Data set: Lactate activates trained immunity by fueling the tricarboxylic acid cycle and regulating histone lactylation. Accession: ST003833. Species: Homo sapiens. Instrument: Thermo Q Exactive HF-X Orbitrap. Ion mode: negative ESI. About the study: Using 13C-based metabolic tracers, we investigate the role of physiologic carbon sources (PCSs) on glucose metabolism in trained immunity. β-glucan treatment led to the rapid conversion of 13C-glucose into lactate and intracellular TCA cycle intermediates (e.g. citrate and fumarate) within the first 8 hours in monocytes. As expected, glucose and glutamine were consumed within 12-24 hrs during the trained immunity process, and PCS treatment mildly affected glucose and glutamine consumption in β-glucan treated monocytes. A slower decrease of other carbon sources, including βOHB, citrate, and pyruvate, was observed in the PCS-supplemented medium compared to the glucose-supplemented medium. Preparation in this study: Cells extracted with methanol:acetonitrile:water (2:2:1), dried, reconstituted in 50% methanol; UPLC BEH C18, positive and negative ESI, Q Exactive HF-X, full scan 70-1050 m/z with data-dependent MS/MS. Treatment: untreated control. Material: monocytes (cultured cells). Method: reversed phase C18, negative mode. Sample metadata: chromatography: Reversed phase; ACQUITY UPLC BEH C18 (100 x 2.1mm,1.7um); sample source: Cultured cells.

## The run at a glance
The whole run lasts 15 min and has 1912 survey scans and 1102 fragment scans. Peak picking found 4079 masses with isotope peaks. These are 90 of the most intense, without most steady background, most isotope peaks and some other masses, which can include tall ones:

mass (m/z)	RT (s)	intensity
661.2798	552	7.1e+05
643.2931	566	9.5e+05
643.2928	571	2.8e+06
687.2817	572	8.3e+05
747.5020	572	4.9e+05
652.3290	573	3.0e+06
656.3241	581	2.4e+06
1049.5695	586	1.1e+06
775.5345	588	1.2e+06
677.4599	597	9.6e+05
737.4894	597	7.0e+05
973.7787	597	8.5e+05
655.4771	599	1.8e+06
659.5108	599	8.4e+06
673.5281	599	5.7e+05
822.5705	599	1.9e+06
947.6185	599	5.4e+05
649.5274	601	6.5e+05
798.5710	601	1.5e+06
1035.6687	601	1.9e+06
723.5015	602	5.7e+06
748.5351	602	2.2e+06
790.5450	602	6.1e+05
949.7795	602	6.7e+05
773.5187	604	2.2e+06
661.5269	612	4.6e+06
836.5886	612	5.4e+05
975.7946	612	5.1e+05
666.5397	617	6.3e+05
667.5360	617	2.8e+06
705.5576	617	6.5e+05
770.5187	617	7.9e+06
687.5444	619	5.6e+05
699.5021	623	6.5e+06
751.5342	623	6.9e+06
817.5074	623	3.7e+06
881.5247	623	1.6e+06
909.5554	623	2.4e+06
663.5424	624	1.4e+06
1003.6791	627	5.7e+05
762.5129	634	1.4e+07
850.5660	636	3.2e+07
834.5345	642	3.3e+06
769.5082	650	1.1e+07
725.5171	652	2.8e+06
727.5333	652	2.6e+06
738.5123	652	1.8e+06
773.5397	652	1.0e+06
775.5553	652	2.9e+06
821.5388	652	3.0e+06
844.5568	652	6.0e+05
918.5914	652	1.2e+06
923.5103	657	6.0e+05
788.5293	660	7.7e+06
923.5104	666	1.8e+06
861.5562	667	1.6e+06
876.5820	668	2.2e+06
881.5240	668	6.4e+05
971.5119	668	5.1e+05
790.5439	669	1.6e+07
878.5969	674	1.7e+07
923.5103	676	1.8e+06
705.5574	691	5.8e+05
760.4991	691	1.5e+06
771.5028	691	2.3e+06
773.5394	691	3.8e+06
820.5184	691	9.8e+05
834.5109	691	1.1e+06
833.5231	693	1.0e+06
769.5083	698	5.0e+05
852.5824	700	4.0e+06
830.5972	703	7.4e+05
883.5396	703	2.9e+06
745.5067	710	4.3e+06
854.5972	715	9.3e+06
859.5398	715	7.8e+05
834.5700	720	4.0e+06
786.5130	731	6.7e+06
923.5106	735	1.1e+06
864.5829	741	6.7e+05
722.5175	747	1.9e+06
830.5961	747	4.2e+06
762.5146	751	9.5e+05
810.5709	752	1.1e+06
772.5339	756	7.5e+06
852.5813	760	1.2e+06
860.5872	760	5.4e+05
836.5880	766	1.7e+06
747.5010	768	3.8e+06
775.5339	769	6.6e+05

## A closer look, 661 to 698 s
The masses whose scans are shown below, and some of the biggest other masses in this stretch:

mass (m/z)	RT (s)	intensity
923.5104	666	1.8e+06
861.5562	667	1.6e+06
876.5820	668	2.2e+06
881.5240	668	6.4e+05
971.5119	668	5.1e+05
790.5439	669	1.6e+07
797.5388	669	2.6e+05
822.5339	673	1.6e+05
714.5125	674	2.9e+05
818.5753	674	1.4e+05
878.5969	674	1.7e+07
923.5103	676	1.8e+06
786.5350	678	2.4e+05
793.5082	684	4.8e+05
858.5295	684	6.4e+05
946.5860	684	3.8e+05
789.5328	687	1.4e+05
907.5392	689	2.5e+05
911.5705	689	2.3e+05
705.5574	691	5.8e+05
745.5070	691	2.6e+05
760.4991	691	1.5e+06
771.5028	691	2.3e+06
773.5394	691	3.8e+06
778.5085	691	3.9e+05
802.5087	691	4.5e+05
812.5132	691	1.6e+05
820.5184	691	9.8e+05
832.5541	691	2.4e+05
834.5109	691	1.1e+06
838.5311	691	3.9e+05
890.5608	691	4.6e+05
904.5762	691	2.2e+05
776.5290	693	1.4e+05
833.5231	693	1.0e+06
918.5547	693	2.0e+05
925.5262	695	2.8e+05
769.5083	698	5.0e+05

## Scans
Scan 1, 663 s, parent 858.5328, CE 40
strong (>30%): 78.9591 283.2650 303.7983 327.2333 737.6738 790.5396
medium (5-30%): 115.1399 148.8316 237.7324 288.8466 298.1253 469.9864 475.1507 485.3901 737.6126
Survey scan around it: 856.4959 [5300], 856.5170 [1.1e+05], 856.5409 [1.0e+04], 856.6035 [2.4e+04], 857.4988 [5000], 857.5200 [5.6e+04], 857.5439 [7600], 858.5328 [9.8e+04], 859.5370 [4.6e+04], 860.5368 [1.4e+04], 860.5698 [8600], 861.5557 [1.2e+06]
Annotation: Ion formula probably C48H77NO10P-. A better scan would help confirm this.

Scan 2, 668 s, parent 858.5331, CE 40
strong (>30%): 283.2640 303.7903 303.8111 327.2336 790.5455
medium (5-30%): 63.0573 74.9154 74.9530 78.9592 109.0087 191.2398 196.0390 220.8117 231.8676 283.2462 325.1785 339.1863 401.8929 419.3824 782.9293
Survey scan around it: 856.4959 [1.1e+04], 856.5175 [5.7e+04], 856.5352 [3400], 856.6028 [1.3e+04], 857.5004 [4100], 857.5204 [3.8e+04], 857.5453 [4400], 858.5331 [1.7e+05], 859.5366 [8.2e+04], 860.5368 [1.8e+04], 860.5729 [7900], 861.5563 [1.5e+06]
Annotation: Ion formula probably C46H78NNaO10P-. Another ion of the same compound would help confirm this.

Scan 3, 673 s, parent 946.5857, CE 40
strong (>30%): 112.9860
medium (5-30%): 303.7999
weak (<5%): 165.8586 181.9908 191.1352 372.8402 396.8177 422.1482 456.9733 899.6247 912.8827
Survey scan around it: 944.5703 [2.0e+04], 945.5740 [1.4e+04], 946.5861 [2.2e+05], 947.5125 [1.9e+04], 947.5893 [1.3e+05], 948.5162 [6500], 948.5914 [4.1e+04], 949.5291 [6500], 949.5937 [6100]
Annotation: Ion formula C50H86NNaO12P-; adduct and structure open. Another ion of the same compound would help confirm this. Confidence 0.98.
Assigned peaks: 112.9860: C2H2NaO4-

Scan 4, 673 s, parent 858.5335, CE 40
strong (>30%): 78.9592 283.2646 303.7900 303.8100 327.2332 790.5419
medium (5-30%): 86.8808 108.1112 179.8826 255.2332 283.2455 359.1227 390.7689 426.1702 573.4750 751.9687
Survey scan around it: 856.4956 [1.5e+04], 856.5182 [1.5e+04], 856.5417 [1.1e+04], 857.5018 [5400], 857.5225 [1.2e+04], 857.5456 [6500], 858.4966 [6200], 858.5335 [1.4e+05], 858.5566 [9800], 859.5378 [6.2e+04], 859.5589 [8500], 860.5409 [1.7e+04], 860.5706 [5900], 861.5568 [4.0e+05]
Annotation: Likely formula C47H76NO8P ([M+HCOO]-, ion C48H77NO10P-). Confidence 0.79.
Assigned peaks: 78.9592: O3P-; 255.2332: C16H31O2-; 283.2646: C18H35O2-; 327.2332: C22H31O2-; 573.4750: C33H65O7-

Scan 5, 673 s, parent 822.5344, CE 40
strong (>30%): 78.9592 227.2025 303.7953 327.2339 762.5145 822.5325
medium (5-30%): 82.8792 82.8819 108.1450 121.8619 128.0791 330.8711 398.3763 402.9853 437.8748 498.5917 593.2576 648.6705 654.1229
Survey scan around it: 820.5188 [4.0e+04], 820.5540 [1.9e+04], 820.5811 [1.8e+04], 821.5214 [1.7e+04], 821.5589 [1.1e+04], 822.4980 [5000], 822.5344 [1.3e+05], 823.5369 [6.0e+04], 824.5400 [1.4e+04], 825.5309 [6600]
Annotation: Level 3: PC 14:0_22:6 | C44H76NO8P | [M+HCOO]-. Chain lengths come from the fragments; sn-positions and double-bond positions are open.
Assigned peaks: 78.9592: O3P-; 227.2025: C14H27O2-; 327.2339: C22H31O2-; 822.5325: precursor

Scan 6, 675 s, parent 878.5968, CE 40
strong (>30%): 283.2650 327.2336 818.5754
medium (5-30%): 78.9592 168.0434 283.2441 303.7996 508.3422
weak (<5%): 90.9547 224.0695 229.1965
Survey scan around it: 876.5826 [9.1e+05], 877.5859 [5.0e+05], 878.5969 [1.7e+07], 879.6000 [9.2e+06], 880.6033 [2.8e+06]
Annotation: [M+HCOO]- of PC 18:0_22:6, C48H84NO8P (rule-based lipid annotation).
Assigned peaks: 78.9592: O3P-; 168.0434: C4H11NO4P-; 224.0695: C7H15NO5P-; 229.1965: C17H25-; 283.2441: C21H31-; 283.2650: C18H35O2-; 327.2336: C22H31O2-; 818.5754: C47H81NO8P- (loss of C2H4O2)

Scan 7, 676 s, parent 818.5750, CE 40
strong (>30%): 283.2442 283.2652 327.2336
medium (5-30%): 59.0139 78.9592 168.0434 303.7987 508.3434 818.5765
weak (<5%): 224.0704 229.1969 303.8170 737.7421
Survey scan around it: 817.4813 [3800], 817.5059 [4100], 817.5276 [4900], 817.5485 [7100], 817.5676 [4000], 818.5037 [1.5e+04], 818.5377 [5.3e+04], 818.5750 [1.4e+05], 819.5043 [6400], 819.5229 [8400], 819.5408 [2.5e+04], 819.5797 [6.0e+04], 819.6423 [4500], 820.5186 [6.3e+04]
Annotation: Elutes with scan 6, whose fragments include this mass, so it may be a piece formed before the scan. From this scan alone: Likely formula C47H82NO8P ([M-H]-, ion C47H81NO8P-). Confidence 0.97.
Assigned peaks: 59.0139: C2H3O2-; 78.9592: O3P-; 168.0434: C4H11NO4P-; 224.0704: C7H15NO5P-; 283.2442: C21H31-; 283.2652: C18H35O2-; 327.2336: C22H31O2-; 818.5765: precursor

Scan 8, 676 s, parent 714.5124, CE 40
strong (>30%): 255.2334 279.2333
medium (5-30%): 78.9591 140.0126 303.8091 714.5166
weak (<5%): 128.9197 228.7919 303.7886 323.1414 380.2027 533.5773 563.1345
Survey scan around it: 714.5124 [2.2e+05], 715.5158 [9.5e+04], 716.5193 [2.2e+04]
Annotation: phosphatidylethanolamine; PE 16:0_18:2; C39H74NO8P; [M-H]-. Double-bond positions are not determined.
Assigned peaks: 78.9591: O3P-; 140.0126: C2H7NO4P-; 255.2334: C16H31O2-; 279.2333: C18H31O2-; 714.5166: precursor

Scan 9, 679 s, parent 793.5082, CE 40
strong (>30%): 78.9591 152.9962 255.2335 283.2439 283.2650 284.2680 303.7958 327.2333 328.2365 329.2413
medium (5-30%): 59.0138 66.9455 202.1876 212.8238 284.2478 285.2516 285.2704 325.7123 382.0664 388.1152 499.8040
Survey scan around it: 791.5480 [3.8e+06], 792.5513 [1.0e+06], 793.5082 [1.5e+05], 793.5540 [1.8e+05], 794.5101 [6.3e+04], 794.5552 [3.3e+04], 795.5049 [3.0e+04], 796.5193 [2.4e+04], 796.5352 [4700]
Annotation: Ion formula probably C44H74O10P-. The spectrum may be mixed.
Assigned peaks: 59.0138: C2H3O2-; 78.9591: O3P-; 152.9962: C3H6O5P-; 255.2335: C16H31O2-; 283.2439: C21H31-; 283.2650: C18H35O2-; 327.2333: C22H31O2-

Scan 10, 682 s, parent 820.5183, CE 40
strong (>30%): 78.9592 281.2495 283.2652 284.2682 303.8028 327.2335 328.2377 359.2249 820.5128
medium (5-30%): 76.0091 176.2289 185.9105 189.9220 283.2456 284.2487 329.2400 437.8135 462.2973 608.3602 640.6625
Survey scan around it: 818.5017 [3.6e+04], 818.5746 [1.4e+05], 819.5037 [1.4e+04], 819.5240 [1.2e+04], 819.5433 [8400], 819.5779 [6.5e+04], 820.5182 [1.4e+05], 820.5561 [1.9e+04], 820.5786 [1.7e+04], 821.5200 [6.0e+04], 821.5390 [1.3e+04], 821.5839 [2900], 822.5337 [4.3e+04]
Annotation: Ion formula probably C45H75NO10P-. Confidence 0.63.
Assigned peaks: 78.9592: O3P-; 281.2495: C18H33O2-; 283.2652: C18H35O2-; 327.2335: C22H31O2-; 359.2249: C22H31O4-; 462.2973: C27H42O6-•; 608.3602: C29H55NO10P-; 820.5128: precursor

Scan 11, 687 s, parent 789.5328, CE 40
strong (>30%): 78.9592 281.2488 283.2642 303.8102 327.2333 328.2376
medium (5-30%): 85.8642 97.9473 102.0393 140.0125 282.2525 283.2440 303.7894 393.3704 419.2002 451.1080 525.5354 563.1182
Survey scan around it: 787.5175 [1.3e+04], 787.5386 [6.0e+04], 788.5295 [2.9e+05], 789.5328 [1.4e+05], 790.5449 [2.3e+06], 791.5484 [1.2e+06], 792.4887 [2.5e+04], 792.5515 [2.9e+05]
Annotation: [M-H]- of PE 40:7, C45H76NO8P. The selected precursor is its M+1 isotope peak. Confidence 0.93.

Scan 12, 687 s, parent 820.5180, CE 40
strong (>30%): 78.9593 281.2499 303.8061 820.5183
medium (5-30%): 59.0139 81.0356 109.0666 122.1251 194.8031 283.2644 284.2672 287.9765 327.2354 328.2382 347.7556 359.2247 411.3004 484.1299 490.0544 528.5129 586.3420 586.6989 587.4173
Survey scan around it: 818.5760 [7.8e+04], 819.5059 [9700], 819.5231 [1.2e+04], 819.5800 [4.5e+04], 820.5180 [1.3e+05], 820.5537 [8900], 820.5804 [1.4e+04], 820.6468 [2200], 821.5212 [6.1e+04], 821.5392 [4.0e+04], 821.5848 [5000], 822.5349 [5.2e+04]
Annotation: Ion formula probably C45H75NO10P-. Another ion of the same compound would help confirm this. Confidence 0.67.
Assigned peaks: 59.0139: C2H3O2-; 78.9593: O3P-; 81.0356: C5H5O-; 109.0666: C7H9O-; 281.2499: C18H33O2-; 283.2644: C18H35O2-; 359.2247: C22H31O4-; 411.3004: C23H41NO5-•; 820.5183: precursor

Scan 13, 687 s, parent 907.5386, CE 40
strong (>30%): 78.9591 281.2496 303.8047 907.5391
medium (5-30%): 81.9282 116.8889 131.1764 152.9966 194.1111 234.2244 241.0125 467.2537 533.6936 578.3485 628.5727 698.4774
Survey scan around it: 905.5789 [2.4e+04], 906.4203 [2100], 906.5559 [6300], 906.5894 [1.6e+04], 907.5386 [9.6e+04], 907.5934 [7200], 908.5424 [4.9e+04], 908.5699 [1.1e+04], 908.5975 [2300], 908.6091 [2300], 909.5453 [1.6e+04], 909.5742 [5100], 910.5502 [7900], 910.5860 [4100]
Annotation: Likely formula C49H81O13P ([M-H]-, ion C49H80O13P-). Confidence 0.73. Class: Glycerophospholipids.
Assigned peaks: 78.9591: O3P-; 152.9966: C3H6O5P-; 194.1111: C15H14-•; 241.0125: C6H10O8P-; 281.2496: C18H33O2-; 578.3485: C32H50O9-•; 907.5391: precursor

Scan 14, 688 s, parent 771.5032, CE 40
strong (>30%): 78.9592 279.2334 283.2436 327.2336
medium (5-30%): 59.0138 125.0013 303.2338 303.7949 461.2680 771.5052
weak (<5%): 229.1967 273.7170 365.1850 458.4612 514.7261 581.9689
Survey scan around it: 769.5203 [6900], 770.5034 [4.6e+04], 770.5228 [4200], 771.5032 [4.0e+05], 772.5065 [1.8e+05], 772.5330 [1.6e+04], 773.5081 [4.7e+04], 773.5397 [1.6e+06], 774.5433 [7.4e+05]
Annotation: Likely formula C45H73O8P ([M-H]-, ion C45H72O8P-). Confidence 0.98. Class: Glycerophospholipids.
Assigned peaks: 59.0138: C2H3O2-; 78.9592: O3P-; 125.0013: C2H6O4P-; 279.2334: C18H31O2-; 283.2436: C21H31-; 303.2338: C20H31O2-; 327.2336: C22H31O2-; 461.2680: C23H42O7P-; 771.5052: precursor

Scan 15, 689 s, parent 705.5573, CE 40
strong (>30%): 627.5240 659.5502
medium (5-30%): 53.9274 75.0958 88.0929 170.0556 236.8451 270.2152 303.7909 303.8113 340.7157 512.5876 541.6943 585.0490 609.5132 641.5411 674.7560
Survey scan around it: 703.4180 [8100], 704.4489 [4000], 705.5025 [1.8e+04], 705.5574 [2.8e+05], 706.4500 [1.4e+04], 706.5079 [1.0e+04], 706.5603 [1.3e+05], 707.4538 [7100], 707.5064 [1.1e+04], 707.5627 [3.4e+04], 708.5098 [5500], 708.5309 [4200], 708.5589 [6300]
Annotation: Formula candidates: C40H73N4O6-, score 0.08. Mass differences fit CH2O2 to 659.5502.

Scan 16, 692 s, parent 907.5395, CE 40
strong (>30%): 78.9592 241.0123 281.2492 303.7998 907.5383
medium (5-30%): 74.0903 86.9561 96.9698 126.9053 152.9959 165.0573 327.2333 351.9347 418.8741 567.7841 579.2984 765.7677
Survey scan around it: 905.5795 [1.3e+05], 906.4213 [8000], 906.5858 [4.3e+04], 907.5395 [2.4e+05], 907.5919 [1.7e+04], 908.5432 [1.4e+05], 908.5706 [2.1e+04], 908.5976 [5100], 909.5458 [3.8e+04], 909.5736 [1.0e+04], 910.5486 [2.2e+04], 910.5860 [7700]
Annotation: Fragments are those of a phosphatidylinositol. Mass fits PI 18:1_22:6, C49H81O13P, as [M-H]-. Chain lengths come from the fragments; sn-positions and double-bond positions are open.
Assigned peaks: 78.9592: O3P-; 96.9698: H2O4P-; 152.9959: C3H6O5P-; 241.0123: C6H10O8P-; 281.2492: C18H33O2-; 327.2333: C22H31O2-; 907.5383: precursor

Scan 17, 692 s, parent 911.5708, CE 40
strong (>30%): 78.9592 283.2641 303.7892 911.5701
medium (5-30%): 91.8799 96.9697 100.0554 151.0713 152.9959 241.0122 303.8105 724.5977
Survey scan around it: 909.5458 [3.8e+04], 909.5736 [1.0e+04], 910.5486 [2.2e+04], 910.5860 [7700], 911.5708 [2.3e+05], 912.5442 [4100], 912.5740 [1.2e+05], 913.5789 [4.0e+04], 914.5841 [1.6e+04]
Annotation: Likely formula C49H85O13P ([M-H]-, ion C49H84O13P-). Confidence 0.92.
Assigned peaks: 78.9592: O3P-; 96.9697: H2O4P-; 152.9959: C3H6O5P-; 241.0122: C6H10O8P-; 283.2641: C18H35O2-; 911.5701: precursor

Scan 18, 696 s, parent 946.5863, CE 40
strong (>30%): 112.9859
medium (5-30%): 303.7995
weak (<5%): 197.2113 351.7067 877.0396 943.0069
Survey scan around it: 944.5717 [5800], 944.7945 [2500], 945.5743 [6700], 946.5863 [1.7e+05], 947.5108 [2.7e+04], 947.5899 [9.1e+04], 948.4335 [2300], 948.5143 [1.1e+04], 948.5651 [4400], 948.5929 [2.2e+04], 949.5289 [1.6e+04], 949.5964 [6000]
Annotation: Ion formula probably C50H86NNaO12P-. Another ion of the same compound would help confirm this. Confidence 0.84.
Assigned peaks: 112.9859: C2H2NaO4-

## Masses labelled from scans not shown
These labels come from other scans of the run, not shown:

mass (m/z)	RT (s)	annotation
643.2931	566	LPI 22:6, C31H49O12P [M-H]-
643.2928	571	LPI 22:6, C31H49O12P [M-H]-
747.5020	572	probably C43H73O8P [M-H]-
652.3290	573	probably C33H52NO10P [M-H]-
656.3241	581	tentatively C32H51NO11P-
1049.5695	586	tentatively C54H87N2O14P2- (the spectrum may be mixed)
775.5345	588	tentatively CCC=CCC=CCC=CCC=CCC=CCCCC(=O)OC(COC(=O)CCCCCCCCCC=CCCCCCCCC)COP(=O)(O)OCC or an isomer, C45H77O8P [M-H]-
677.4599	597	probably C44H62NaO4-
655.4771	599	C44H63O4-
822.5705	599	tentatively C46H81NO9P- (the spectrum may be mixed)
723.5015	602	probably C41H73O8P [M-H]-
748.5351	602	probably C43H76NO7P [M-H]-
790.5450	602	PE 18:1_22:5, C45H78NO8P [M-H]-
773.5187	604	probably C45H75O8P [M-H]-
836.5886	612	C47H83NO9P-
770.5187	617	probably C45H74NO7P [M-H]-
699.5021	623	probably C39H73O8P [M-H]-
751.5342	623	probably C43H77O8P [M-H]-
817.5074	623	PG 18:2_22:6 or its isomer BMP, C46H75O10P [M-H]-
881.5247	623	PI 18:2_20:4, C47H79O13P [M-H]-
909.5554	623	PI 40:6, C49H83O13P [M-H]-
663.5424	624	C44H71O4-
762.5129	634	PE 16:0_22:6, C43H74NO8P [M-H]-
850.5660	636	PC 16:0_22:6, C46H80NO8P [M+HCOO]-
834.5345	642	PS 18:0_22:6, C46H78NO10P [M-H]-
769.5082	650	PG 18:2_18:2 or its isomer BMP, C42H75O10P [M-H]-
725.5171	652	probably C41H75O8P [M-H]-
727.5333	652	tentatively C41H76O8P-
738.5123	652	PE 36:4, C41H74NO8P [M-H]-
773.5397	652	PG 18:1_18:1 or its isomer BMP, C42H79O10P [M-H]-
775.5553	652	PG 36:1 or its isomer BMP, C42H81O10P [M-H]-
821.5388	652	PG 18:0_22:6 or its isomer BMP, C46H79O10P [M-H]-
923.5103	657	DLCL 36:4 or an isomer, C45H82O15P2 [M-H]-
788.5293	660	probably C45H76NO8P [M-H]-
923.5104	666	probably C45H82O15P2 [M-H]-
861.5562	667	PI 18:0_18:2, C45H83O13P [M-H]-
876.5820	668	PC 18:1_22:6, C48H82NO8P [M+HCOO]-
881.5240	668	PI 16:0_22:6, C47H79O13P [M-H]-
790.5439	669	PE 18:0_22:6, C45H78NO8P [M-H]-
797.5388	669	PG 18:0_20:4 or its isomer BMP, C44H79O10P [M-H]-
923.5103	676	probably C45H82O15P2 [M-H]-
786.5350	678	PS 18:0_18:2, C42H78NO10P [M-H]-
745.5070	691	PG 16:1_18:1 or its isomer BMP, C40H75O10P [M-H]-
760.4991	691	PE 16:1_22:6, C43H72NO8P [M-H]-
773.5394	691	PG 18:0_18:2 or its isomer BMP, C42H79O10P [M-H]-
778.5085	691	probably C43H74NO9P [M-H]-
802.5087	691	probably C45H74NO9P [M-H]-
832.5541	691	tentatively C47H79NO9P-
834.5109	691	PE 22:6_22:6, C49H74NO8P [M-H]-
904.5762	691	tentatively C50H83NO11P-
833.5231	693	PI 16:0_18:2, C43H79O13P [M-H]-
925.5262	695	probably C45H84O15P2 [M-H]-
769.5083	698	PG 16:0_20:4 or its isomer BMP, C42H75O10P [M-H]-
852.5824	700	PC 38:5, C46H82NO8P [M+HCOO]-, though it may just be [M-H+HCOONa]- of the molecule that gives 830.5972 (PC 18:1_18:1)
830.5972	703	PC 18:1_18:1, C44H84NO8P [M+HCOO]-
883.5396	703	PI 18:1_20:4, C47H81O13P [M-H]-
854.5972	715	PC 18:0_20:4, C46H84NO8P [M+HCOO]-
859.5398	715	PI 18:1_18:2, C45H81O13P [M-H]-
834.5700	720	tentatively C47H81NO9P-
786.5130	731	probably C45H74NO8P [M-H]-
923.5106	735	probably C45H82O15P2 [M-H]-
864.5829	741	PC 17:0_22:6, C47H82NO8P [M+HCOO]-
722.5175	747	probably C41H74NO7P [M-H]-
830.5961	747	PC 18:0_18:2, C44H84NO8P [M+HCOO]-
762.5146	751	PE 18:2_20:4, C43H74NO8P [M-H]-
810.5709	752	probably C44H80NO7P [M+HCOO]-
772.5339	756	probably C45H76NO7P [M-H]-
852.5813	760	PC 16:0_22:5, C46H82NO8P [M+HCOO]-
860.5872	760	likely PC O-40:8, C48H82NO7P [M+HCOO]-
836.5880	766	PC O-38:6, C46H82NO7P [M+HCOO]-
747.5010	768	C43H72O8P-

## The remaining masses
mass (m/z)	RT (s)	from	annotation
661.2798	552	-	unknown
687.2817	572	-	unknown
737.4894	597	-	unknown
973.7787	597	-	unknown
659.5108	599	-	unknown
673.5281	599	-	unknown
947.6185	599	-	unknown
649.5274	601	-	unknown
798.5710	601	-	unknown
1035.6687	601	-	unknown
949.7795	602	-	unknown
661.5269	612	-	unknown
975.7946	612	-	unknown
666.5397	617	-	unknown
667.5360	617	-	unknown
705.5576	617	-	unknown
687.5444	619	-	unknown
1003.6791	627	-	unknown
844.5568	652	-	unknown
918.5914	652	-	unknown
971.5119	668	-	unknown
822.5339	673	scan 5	PC 14:0_22:6, C44H76NO8P [M+HCOO]-
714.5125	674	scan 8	PE 16:0_18:2, C39H74NO8P [M-H]-
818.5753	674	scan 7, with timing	C47H81NO8P-, probably an in-source fragment of the molecule that gives 878.5969 (PC 18:0_22:6)
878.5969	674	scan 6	PC 18:0_22:6, C48H84NO8P [M+HCOO]-
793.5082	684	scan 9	tentatively C44H74O10P- (the spectrum may be mixed)
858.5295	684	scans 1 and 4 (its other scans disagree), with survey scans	probably an isotope peak of 857.5257, and not the ion that its scan alone suggests
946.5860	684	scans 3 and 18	probably C50H86NNaO12P-
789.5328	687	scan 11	perhaps an isotope peak of C45H75NO8P-
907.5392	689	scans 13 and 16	PI 18:1_22:6, C49H81O13P [M-H]-
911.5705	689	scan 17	probably C49H85O13P [M-H]-
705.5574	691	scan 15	unknown
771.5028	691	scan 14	probably C45H73O8P [M-H]-
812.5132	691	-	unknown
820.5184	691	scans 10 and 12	tentatively C45H75NO10P-
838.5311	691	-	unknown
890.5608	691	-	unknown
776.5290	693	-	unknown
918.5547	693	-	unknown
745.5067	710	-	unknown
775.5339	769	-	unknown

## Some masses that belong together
- At 674 s, 2 masses probably come from one molecule, PC 18:0_22:6 (C48H84NO8P): 878.5969 [M+HCOO]- and 818.5753 fragment.